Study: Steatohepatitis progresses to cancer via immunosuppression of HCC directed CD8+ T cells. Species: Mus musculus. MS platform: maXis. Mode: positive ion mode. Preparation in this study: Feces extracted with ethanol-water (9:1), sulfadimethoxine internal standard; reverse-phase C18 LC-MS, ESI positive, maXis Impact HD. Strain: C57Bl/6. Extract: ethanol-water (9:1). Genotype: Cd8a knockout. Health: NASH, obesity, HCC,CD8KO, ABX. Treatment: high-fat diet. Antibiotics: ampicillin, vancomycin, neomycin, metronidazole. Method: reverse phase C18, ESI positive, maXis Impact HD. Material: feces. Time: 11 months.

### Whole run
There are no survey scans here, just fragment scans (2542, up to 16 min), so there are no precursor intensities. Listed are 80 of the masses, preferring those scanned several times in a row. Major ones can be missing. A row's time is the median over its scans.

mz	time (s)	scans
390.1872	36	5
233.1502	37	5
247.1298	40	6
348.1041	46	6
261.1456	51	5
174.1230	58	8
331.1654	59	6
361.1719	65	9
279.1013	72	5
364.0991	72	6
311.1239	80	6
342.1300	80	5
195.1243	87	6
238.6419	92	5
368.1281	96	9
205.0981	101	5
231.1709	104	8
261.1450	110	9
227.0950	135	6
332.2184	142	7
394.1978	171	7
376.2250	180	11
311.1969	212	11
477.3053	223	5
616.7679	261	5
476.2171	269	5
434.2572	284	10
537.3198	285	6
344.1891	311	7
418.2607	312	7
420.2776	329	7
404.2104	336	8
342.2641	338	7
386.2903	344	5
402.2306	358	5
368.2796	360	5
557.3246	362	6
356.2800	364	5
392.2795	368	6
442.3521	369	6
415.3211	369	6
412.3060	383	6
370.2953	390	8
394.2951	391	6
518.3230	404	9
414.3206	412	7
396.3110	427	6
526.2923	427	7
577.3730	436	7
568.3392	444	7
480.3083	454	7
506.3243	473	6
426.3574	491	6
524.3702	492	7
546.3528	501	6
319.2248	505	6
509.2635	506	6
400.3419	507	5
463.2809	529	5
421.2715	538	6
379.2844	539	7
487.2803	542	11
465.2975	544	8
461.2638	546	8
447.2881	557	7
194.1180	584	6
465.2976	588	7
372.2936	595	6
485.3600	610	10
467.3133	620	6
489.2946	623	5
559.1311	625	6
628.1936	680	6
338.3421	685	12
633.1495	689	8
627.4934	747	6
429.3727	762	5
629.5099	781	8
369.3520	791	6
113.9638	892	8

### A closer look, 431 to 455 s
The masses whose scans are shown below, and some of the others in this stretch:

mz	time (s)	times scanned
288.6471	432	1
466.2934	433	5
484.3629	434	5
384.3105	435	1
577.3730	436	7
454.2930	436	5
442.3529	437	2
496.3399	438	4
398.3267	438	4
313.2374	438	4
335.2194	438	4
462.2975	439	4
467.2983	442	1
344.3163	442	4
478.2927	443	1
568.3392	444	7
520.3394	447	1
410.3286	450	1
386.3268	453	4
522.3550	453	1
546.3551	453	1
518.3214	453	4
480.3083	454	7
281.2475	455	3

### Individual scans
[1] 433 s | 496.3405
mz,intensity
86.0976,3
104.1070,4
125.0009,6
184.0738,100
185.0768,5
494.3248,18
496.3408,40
Fragments are those of a lysophosphatidylcholine. Mass fits LPC 16:0, C24H50NO7P, as [M+H]+.
Peaks:
496.3408 C24H51NO7P+ precursor
125.0009 C2H6O4P+
104.1070 C5H14NO+

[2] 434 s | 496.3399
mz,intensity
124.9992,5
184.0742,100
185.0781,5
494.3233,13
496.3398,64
Composition C24H51NO7P+; not identified further. Class: Glycerophospholipids.
Peaks:
496.3398 C24H51NO7P+ precursor
124.9992 C2H6O4P+

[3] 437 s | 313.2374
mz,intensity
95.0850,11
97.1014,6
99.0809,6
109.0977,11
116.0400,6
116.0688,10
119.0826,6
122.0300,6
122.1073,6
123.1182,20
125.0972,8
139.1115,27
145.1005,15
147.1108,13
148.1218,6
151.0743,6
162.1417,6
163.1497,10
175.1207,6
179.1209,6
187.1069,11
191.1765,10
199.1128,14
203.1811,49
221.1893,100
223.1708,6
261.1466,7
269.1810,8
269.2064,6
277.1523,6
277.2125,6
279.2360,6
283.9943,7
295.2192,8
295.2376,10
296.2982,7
Composition C18H33O4+; not identified further.
Peaks:
223.1708 C14H23O2+ (loss of C4H10O2)
221.1893 C15H25O+ (loss of C3H8O3)
203.1811 C15H23+
163.1497 C12H19+ (loss of C6H14O4)
151.0743 C9H11O2+
145.1005 C11H13+
139.1115 C9H15O+ (loss of C9H18O3)
125.0972 C8H13O+ (loss of C10H20O3)
123.1182 C9H15+ (loss of C9H18O4)
99.0809 C6H11O+
97.1014 C7H13+
95.0850 C7H11+

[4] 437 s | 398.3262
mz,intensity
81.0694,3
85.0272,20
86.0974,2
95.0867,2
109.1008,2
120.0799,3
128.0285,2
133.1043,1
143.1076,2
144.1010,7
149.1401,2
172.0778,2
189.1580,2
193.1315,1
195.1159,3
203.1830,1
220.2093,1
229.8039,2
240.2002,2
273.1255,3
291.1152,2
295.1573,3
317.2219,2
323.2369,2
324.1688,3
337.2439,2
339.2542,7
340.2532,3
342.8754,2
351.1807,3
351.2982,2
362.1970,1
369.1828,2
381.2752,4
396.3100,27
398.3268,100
acylcarnitine; CAR 16:1; C23H43NO4; [M+H]+.
Peaks:
398.3268 C23H44NO4+ precursor
339.2542 C20H35O4+ (loss of C3H9N)
195.1159 C15H15+
144.1010 C7H14NO2+
143.1076 C8H15O2+
120.0799 C8H10N+
109.1008 C8H13+
95.0867 C7H11+
86.0974 C5H12N+
85.0272 C4H5O2+
81.0694 C6H9+

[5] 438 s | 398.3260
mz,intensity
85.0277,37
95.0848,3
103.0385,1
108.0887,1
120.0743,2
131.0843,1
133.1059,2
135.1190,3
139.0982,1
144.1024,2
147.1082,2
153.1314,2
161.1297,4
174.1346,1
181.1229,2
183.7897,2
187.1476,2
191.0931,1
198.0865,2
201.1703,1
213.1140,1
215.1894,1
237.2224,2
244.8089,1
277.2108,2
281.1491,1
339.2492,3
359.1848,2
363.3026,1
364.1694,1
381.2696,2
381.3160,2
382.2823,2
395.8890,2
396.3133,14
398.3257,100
Lipid: CAR 16:1 (C23H43NO4, [M+H]+). The chain is known only by its carbons and double bonds.
Peaks:
398.3257 C23H44NO4+ precursor
339.2492 C20H35O4+ (loss of C3H9N)
237.2224 C16H29O+ (loss of C7H15NO3)
187.1476 C14H19+
181.1229 C11H17O2+
144.1024 C7H14NO2+
95.0848 C7H11+
85.0277 C4H5O2+

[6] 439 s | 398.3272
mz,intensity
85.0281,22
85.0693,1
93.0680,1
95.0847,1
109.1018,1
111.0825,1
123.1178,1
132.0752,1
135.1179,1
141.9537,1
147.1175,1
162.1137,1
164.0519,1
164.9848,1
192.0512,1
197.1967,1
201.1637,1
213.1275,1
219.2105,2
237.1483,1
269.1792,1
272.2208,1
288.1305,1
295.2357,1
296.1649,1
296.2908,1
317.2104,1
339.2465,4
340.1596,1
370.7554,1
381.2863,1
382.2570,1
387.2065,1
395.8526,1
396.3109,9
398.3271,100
Composition C23H44NO4+; not identified further.
Peaks:
398.3271 C23H44NO4+ precursor
219.2105 C16H27+ (loss of C7H17NO4)
162.1137 C7H16NO3+
135.1179 C10H15+
109.1018 C8H13+
95.0847 C7H11+
93.0680 C7H9+
85.0281 C4H5O2+

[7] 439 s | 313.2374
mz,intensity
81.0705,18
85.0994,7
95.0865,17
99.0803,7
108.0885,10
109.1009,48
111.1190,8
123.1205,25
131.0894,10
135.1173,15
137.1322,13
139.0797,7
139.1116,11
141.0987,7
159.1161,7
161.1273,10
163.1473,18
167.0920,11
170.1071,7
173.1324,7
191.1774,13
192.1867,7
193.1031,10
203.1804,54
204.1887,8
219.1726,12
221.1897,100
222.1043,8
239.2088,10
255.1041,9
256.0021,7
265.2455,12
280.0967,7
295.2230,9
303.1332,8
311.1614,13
Composition C18H33O4+; not identified further.
Peaks:
221.1897 C15H25O+ (loss of C3H8O3)
219.1726 C15H23O+
203.1804 C15H23+
191.1774 C14H23+ (loss of C4H10O4)
163.1473 C12H19+ (loss of C6H14O4)
159.1161 C12H15+
139.1116 C9H15O+ (loss of C9H18O3)
137.1322 C10H17+ (loss of C8H16O4)
135.1173 C10H15+ (loss of C8H18O4)
109.1009 C8H13+
99.0803 C6H11O+
95.0865 C7H11+
85.0994 C6H13+
81.0705 C6H9+

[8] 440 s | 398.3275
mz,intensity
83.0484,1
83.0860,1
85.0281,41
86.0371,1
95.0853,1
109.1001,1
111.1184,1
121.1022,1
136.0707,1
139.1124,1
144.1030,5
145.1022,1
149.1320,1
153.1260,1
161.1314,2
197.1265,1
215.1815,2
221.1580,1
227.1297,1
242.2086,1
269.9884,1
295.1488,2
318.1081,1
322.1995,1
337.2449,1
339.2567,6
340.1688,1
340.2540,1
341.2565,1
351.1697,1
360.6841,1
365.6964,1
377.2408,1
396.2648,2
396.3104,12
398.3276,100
acylcarnitine; CAR 16:1; C23H43NO4; [M+H]+. Double-bond position and branching are not determined.
Peaks:
398.3276 C23H44NO4+ precursor
161.1314 C12H17+
144.1030 C7H14NO2+
85.0281 C4H5O2+

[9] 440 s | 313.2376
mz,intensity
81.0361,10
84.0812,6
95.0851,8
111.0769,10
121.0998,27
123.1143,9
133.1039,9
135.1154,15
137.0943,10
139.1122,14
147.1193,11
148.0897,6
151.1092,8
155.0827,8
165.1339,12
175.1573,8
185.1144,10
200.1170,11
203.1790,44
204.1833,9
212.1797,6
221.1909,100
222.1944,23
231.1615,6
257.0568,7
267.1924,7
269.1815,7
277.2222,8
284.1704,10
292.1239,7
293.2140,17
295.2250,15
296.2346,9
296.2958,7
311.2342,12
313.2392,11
Composition C18H33O4+; not identified further.
Peaks:
295.2250 C18H31O3+ (loss of H2O)
267.1924 C16H27O3+ (loss of C2H6O)
221.1909 C15H25O+ (loss of C3H8O3)
203.1790 C15H23+
139.1122 C9H15O+ (loss of C9H18O3)
137.0943 C9H13O+ (loss of C9H20O3)
135.1154 C10H15+ (loss of C8H18O4)
121.0998 C9H13+ (loss of C9H20O4)
95.0851 C7H11+

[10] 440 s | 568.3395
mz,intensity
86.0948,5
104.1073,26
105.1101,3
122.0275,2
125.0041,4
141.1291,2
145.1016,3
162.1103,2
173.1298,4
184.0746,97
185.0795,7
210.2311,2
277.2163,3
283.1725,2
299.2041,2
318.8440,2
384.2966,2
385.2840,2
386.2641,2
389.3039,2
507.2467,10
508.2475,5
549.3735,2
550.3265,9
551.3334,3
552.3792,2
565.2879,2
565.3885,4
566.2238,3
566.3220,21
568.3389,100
lysophosphatidylcholine; LPC 22:6; C30H50NO7P; [M+H]+.
Peaks:
568.3389 C30H51NO7P+ precursor
550.3265 C30H49NO6P+ (loss of H2O)
104.1073 C5H14NO+
86.0948 C5H12N+

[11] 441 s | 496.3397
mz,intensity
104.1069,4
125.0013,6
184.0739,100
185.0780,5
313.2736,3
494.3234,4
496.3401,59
Level 3: LPC 16:0 | C24H50NO7P | [M+H]+.
Peaks:
496.3401 C24H51NO7P+ precursor
125.0013 C2H6O4P+

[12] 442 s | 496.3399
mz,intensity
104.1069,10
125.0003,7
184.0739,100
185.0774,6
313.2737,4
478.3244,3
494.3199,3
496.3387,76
lysophosphatidylcholine; LPC 16:0; C24H50NO7P; [M+H]+.
Peaks:
496.3387 C24H51NO7P+ precursor
313.2737 C19H37O3+ (loss of C5H14NO4P)
125.0003 C2H6O4P+
104.1069 C5H14NO+

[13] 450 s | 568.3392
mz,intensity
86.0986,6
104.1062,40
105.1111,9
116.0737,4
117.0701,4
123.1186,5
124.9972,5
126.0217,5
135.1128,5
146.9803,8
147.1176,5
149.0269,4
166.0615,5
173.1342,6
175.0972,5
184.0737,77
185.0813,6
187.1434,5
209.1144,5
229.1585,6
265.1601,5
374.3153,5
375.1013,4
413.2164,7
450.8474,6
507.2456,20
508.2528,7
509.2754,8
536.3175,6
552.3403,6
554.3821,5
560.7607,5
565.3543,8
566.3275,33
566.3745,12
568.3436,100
Composition C28H52NNaO7P+; not identified further. Class: Glycerophospholipids. This ion alone may not settle the call.
Peaks:
568.3436 C28H52NNaO7P+ precursor
265.1601 C19H21O+
209.1144 C10H18NaO3+
185.0813 C9H13O4+
175.0972 C8H15O4+
173.1342 C13H17+
147.1176 C11H15+
146.9803 C2H5NaO4P+
117.0701 C9H9+
104.1062 C5H14NO+

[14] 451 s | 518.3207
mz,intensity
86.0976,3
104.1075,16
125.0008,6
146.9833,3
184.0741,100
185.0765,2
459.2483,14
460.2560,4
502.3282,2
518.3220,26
Composition C24H50NNaO7P+; not identified further.
Peaks:
518.3220 C24H50NNaO7P+ precursor
459.2483 C21H41NaO7P+ (loss of C3H9N)
104.1075 C5H14NO+

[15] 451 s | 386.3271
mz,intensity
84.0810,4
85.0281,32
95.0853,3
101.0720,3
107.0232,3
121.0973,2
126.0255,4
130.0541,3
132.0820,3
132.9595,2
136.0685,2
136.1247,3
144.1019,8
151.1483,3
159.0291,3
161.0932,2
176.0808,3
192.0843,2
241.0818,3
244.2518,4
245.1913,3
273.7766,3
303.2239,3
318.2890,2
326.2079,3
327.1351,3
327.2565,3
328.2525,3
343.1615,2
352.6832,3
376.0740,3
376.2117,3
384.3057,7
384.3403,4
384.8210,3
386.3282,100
[M+H]+ of CAR 15:0, C22H43NO4 (rule-based lipid annotation). Branching and the place of the chain on the backbone are not determined.
Peaks:
386.3282 C22H44NO4+ precursor
151.1483 C11H19+
144.1019 C7H14NO2+
132.0820 C9H10N+
95.0853 C7H11+
85.0281 C4H5O2+
84.0810 C5H10N+

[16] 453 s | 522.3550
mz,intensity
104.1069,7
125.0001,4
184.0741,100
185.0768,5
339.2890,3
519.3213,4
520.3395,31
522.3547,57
Fragments are those of a lysophosphatidylcholine. Mass fits LPC 18:1, C26H52NO7P, as [M+H]+.
Peaks:
522.3547 C26H53NO7P+ precursor
104.1069 C5H14NO+

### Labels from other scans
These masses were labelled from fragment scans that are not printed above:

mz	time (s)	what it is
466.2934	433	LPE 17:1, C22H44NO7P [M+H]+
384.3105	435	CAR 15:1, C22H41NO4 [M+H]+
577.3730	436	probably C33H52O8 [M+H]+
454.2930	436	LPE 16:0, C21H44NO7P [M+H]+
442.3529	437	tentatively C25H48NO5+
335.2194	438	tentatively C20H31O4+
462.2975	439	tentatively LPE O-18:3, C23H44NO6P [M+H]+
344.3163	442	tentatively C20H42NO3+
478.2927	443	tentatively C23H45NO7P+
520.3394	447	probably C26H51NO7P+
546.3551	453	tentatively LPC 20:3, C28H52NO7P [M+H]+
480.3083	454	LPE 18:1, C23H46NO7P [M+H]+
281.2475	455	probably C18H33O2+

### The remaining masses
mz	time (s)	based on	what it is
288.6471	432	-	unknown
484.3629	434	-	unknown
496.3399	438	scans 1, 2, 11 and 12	LPC 16:0, C24H50NO7P [M+H]+
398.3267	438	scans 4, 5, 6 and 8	CAR 16:1, C23H43NO4 [M+H]+
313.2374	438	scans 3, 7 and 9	C18H33O4+
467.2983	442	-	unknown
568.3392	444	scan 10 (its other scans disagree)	LPC 22:6, C30H50NO7P [M+H]+
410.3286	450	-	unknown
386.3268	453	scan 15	CAR 15:0, C22H43NO4 [M+H]+
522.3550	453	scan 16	LPC 18:1, C26H52NO7P [M+H]+
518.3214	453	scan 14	C24H50NNaO7P+